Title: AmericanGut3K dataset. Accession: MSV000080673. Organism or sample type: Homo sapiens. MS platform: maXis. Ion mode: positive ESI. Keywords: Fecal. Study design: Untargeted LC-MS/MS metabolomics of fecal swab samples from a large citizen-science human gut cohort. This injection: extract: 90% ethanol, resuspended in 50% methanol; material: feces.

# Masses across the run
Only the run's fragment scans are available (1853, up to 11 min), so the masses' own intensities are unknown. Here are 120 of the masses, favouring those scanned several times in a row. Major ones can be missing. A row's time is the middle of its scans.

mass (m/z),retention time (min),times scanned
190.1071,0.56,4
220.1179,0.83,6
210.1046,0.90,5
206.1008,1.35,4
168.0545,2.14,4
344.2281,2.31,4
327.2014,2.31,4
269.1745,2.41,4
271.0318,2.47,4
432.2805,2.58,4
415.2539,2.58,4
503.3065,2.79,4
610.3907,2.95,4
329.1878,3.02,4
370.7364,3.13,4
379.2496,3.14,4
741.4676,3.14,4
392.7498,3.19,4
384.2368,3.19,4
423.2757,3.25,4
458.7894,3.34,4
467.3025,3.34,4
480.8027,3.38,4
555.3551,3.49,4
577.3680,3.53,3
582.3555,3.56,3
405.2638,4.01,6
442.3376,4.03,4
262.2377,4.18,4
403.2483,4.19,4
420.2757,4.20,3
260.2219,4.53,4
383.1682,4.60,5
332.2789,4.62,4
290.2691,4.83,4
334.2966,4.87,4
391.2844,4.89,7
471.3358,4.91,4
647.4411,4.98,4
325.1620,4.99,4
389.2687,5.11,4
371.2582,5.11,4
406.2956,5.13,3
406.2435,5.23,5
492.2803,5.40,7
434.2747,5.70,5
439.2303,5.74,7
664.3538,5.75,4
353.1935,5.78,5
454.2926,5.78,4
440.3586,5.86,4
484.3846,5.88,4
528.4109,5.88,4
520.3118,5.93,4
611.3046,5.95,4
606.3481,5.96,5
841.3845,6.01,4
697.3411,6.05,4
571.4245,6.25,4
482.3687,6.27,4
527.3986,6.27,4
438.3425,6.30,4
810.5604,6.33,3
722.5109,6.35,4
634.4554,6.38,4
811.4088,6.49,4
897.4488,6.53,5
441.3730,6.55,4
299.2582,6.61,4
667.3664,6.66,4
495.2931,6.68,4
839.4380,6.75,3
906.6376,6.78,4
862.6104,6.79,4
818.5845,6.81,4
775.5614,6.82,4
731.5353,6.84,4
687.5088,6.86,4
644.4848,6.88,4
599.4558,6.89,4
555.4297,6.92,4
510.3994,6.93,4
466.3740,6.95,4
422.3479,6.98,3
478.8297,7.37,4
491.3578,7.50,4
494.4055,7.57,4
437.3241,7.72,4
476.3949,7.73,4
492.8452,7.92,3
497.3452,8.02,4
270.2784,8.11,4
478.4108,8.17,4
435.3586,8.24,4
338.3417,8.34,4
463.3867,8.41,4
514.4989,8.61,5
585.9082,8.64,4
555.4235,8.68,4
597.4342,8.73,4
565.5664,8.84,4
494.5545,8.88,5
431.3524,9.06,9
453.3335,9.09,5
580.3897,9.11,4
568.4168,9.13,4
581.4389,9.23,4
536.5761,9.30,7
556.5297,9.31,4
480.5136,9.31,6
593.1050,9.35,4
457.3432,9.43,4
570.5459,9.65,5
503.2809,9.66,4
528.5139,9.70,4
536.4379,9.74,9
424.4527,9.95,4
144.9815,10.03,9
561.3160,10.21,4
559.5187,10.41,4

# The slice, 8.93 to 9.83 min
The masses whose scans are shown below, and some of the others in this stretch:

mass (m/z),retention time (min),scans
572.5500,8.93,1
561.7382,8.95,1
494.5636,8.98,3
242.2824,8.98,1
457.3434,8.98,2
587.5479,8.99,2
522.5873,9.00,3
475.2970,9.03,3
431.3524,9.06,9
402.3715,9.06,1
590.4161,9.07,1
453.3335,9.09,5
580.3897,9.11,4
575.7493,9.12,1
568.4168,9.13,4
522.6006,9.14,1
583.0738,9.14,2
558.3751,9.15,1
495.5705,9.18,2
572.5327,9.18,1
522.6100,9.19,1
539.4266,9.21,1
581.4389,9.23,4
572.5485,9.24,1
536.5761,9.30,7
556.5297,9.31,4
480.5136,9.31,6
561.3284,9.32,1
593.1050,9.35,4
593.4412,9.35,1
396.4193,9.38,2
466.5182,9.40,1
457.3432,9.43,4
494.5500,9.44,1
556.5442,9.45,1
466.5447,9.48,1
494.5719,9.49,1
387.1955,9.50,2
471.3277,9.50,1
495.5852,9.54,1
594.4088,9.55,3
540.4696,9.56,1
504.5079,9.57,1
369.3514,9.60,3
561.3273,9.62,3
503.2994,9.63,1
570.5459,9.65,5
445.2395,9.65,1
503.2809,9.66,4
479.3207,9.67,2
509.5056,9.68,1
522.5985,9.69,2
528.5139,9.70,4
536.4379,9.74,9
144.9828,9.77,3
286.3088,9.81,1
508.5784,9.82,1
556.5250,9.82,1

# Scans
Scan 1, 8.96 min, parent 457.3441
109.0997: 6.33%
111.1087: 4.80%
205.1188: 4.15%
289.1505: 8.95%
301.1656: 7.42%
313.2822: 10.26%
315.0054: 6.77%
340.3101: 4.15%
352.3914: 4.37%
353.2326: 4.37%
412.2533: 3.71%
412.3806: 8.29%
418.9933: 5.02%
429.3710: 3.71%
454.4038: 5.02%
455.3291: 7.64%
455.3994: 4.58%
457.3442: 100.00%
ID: Best ion formula, uncertain: C28H45N2O3+. A better scan would help confirm this.

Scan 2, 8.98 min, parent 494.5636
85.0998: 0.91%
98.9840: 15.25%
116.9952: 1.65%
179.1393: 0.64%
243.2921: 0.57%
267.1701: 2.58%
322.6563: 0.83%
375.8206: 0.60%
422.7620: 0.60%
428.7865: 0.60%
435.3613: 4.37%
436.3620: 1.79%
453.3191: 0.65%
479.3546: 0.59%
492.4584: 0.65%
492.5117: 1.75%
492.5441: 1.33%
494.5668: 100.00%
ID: Best ion formula, uncertain: C34H72N+. A better scan would help confirm this.

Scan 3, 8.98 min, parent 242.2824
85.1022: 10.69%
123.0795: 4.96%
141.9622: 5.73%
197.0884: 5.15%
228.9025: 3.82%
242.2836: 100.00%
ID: Ion formula C16H36N+; adduct and structure open. A better scan would help confirm this.

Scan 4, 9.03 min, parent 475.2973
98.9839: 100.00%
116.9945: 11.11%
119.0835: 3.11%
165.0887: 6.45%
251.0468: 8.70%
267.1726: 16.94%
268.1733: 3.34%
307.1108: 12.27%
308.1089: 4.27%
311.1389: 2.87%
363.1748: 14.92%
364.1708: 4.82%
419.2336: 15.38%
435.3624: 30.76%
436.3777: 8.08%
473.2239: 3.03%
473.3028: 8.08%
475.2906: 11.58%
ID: Best ion formula, uncertain: C28H44O4P+. A better scan would help confirm this. Confidence 0.82.
Peak formulas, by exact mass: m/z 475.2906 precursor | m/z 419.2336 C24H36O4P+ | m/z 251.0468 C12H12O4P+ | m/z 98.9839 H4O4P+

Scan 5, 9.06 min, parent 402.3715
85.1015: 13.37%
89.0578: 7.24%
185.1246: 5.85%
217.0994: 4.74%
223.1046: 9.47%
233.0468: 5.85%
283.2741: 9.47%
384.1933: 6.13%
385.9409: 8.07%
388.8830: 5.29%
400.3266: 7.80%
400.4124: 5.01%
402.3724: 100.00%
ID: Best ion formula, uncertain: C27H48NO+. A better scan would help confirm this.

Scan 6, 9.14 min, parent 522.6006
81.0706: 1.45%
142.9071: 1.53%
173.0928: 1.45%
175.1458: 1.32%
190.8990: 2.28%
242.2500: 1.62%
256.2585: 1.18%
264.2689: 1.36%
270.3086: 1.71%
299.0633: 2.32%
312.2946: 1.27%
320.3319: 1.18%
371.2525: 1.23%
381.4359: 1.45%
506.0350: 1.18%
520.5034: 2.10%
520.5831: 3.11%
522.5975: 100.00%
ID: Best ion formula, uncertain: C36H76N+. A better scan would help confirm this.

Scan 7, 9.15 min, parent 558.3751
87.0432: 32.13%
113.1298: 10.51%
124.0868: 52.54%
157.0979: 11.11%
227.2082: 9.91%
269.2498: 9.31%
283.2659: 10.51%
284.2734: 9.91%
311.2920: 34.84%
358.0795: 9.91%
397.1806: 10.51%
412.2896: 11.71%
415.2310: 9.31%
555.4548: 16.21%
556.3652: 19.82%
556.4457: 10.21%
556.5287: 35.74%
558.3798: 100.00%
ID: Low-mass fragments fit 87.0432 C4H7O2+.

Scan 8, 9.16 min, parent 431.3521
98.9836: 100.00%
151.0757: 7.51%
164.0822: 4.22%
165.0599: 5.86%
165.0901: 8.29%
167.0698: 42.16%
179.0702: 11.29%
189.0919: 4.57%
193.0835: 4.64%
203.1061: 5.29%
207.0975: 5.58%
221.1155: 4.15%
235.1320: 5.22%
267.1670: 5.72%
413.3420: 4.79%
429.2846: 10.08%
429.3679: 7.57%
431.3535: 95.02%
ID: Best ion formula, uncertain: C28H47O3+. A better scan would help confirm this.

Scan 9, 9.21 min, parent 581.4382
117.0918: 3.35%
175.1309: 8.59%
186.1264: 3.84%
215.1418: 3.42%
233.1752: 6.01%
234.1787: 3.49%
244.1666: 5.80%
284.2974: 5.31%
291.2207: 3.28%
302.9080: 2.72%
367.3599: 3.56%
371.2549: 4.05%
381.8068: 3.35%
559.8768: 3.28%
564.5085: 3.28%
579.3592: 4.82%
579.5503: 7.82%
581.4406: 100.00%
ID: Best ion formula, uncertain: C32H62NaO7+. A better scan would help confirm this.

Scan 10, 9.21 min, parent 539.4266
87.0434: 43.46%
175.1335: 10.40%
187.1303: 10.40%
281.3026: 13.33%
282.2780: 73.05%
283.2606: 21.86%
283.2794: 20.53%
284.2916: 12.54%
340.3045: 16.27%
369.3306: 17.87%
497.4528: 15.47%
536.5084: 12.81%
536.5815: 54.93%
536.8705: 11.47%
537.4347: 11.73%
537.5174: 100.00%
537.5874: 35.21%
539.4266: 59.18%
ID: Best ion formula, uncertain: C30H60NaO6+. This ion alone may not settle the call. Some main peaks are unassigned, so the spectrum may be mixed.

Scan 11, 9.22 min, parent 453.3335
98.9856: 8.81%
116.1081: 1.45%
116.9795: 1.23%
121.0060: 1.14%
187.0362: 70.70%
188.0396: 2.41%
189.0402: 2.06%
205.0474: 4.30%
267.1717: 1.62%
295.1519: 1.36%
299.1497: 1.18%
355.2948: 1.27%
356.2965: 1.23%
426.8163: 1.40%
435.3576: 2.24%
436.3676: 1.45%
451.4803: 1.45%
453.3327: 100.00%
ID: Best ion formula, uncertain: C30H45O3+. A better scan would help confirm this.

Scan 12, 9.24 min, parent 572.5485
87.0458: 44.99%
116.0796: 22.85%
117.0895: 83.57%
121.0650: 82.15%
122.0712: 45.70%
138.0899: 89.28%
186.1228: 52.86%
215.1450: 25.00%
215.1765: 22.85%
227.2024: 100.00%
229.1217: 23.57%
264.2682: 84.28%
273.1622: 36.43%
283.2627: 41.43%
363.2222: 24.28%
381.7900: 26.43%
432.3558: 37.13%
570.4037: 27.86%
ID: Low-mass fragments fit 121.0650 C8H9O+.

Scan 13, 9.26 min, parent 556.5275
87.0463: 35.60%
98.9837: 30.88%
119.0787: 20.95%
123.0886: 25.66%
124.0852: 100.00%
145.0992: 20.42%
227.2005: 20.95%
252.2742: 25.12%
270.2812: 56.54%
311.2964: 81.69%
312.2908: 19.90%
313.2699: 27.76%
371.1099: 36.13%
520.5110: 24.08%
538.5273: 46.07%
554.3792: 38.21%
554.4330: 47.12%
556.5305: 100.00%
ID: Ion formula C34H70NO4+; adduct and structure open. A better scan would help confirm this. Some main peaks are unassigned, so the spectrum may be mixed.

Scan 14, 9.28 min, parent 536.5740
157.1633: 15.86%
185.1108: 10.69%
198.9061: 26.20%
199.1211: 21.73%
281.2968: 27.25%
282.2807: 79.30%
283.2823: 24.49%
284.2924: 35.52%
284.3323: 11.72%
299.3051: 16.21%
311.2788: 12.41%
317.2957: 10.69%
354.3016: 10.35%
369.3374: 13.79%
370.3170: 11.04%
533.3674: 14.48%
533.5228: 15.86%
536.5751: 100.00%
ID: Best ion formula, uncertain: C36H74NO+. A better scan would help confirm this.

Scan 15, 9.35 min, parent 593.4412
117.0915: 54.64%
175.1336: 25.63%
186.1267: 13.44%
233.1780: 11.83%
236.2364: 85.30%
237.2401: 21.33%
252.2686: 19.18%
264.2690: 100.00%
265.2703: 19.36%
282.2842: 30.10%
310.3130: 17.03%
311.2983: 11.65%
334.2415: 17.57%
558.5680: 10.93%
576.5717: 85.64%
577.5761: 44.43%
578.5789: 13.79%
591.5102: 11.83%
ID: A weak lead: HexCer 24:1;O3, C30H57NO9, [M+NH4]+. A better scan would help confirm this. Confidence 0.68.
Peak formulas, by exact mass: m/z 264.2690 C18H34N+ | m/z 252.2686 C17H34N+ | m/z 236.2364 C16H30N+ | m/z 233.1780 C15H23NO+• | m/z 186.1267 C13H16N+ | m/z 175.1336 C9H19O3+ | m/z 117.0915 C6H13O2+

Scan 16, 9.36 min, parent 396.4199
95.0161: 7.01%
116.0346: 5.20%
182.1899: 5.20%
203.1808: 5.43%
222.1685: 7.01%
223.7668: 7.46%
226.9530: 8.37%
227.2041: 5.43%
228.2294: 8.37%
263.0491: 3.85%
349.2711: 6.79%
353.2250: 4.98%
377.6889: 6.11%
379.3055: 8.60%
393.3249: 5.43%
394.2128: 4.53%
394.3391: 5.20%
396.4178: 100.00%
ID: Best ion formula, uncertain: C26H54NO+. A better scan would help confirm this.

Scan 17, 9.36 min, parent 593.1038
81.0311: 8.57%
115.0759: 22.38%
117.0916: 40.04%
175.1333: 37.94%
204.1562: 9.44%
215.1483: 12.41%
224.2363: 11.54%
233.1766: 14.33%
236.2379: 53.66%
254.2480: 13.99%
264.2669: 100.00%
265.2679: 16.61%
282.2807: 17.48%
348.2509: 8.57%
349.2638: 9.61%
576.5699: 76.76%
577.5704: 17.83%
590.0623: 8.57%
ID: Low-mass fragments fit 117.0916 C6H13O2+, 115.0759 C6H11O2+.

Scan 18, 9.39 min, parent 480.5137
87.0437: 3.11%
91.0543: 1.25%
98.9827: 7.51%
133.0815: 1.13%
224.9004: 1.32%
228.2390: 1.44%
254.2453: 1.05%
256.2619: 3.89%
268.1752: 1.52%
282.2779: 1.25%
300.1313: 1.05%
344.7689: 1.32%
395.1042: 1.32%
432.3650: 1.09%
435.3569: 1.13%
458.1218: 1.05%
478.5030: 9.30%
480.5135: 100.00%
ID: Best ion formula, uncertain: C32H66NO+. A better scan would help confirm this.

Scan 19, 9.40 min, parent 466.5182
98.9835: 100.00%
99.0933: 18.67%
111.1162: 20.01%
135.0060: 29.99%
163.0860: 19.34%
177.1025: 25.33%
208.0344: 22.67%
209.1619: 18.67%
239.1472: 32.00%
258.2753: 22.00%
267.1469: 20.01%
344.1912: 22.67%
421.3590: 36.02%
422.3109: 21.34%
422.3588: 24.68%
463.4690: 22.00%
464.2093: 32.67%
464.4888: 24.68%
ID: Low-mass fragments fit 111.1162 C8H15+.

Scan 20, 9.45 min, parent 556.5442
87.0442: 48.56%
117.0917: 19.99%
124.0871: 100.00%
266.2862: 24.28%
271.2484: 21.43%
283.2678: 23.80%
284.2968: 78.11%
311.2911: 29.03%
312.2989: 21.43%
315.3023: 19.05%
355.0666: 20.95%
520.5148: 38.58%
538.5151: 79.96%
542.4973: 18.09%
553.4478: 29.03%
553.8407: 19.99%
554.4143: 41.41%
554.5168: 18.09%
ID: Low-mass fragments fit 117.0917 C6H13O2+, 87.0442 C4H7O2+.

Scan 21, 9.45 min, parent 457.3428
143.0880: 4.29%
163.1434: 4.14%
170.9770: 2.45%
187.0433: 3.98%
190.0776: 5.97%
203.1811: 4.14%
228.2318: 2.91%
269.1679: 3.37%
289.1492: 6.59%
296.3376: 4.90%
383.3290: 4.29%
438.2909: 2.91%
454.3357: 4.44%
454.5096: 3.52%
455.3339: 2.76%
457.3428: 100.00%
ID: Best ion formula, uncertain: C28H45N2O3+. A better scan would help confirm this.

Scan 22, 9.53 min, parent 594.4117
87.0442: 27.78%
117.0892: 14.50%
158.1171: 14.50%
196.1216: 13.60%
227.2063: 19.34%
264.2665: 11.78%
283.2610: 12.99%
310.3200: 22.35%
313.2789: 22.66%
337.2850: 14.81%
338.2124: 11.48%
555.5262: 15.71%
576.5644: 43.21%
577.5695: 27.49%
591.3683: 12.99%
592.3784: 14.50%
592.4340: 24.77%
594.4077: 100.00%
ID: Low-mass fragments fit 87.0442 C4H7O2+.

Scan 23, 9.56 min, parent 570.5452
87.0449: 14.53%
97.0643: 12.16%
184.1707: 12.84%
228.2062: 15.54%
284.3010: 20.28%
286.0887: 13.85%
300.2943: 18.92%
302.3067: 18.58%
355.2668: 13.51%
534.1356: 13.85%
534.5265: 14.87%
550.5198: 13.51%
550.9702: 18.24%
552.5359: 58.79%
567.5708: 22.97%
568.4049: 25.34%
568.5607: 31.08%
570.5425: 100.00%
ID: Best ion formula, uncertain: C35H72NO4+.

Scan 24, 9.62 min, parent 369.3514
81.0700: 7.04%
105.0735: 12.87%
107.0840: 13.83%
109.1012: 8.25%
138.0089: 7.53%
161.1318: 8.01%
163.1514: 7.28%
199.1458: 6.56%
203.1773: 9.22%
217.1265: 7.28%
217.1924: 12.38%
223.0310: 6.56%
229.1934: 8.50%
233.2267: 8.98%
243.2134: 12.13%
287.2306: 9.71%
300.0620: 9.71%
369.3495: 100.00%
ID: Ion formula C27H45+; adduct and structure open. A better scan would help confirm this.

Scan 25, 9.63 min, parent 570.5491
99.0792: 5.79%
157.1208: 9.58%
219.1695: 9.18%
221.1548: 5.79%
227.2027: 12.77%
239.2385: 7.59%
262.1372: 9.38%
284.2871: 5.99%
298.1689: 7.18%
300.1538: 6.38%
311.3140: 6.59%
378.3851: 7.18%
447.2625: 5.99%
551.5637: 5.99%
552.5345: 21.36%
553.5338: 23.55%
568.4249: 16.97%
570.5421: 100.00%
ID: Ion formula C35H72NO4+; adduct and structure open. A better scan would help confirm this.

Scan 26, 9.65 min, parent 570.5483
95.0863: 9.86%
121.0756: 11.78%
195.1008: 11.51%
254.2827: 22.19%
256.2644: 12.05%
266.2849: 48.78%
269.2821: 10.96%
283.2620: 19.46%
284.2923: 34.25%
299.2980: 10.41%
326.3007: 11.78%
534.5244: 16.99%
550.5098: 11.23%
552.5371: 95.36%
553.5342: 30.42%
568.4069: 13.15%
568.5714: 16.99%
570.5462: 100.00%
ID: Probably Cer 35:0;O3, C35H71NO4, as [M+H]+. Confidence 0.73.
Peak formulas, by exact mass: m/z 570.5462 precursor | m/z 552.5371 C35H70NO3+ | m/z 534.5244 C35H68NO2+ | m/z 284.2923 C18H38NO+ | m/z 283.2620 C18H35O2+ | m/z 269.2821 C18H37O+ | m/z 266.2849 C18H36N+ | m/z 256.2644 C16H34NO+ | m/z 254.2827 C17H36N+ | m/z 95.0863 C7H11+

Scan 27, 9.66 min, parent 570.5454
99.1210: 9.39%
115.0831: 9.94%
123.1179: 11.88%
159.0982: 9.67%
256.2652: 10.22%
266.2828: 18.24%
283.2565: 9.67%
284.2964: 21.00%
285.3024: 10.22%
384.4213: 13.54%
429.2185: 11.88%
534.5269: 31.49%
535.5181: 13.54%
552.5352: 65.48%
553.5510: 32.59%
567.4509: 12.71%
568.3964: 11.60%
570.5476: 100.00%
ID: A weak lead: Cer 35:0;O3, C35H71NO4, [M+H]+.

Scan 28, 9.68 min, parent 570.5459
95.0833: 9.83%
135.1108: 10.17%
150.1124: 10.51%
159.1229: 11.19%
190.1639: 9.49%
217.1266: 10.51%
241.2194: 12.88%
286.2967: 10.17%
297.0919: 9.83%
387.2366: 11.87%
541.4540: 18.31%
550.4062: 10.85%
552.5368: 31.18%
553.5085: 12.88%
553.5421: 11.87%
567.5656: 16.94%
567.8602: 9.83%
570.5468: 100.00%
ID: Best ion formula, uncertain: C35H72NO4+.

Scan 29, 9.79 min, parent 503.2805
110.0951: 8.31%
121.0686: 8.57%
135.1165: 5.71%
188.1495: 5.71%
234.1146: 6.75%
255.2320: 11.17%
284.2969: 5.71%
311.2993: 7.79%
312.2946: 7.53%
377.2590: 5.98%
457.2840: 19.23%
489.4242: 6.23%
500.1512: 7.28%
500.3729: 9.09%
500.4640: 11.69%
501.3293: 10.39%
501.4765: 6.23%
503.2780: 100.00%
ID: Low-mass fragments fit 135.1165 C10H15+.

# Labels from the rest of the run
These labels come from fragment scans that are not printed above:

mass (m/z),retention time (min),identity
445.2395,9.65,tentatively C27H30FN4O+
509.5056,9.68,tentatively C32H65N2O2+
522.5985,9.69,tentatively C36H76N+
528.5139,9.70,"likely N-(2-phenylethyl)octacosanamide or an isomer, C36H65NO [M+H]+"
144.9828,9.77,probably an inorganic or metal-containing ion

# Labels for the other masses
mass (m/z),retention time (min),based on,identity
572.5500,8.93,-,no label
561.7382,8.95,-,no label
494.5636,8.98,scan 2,tentatively C34H72N+
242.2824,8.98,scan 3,probably C16H36N+
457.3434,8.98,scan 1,tentatively C28H45N2O3+
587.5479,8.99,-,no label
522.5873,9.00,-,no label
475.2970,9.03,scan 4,tentatively C28H44O4P+
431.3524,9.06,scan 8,tentatively C28H47O3+
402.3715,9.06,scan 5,tentatively C27H48NO+
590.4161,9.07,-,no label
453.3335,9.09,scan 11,tentatively C30H45O3+
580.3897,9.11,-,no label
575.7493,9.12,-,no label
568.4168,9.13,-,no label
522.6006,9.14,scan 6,tentatively C36H76N+
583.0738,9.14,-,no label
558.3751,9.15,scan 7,no label
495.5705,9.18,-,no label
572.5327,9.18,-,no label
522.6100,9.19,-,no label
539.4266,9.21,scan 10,tentatively C30H60NaO6+ (the spectrum may be mixed)
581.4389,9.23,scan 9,tentatively C32H62NaO7+
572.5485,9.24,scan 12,no label
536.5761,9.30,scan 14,tentatively C36H74NO+
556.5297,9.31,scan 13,probably C34H70NO4+ (the spectrum may be mixed)
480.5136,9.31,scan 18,tentatively C32H66NO+
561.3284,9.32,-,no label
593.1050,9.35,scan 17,no label
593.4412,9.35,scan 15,"tentatively HexCer 24:1;O3, C30H57NO9 [M+NH4]+"
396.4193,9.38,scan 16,tentatively C26H54NO+
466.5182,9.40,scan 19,no label
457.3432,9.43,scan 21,tentatively C28H45N2O3+
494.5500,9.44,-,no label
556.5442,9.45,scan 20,no label
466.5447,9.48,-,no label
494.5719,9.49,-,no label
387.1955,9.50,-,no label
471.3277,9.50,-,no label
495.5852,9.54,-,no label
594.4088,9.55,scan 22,no label
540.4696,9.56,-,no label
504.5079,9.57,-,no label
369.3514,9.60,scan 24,probably C27H45+
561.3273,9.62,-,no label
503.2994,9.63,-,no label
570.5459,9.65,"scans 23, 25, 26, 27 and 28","likely Cer 35:0;O3, C35H71NO4 [M+H]+"
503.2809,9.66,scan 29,no label
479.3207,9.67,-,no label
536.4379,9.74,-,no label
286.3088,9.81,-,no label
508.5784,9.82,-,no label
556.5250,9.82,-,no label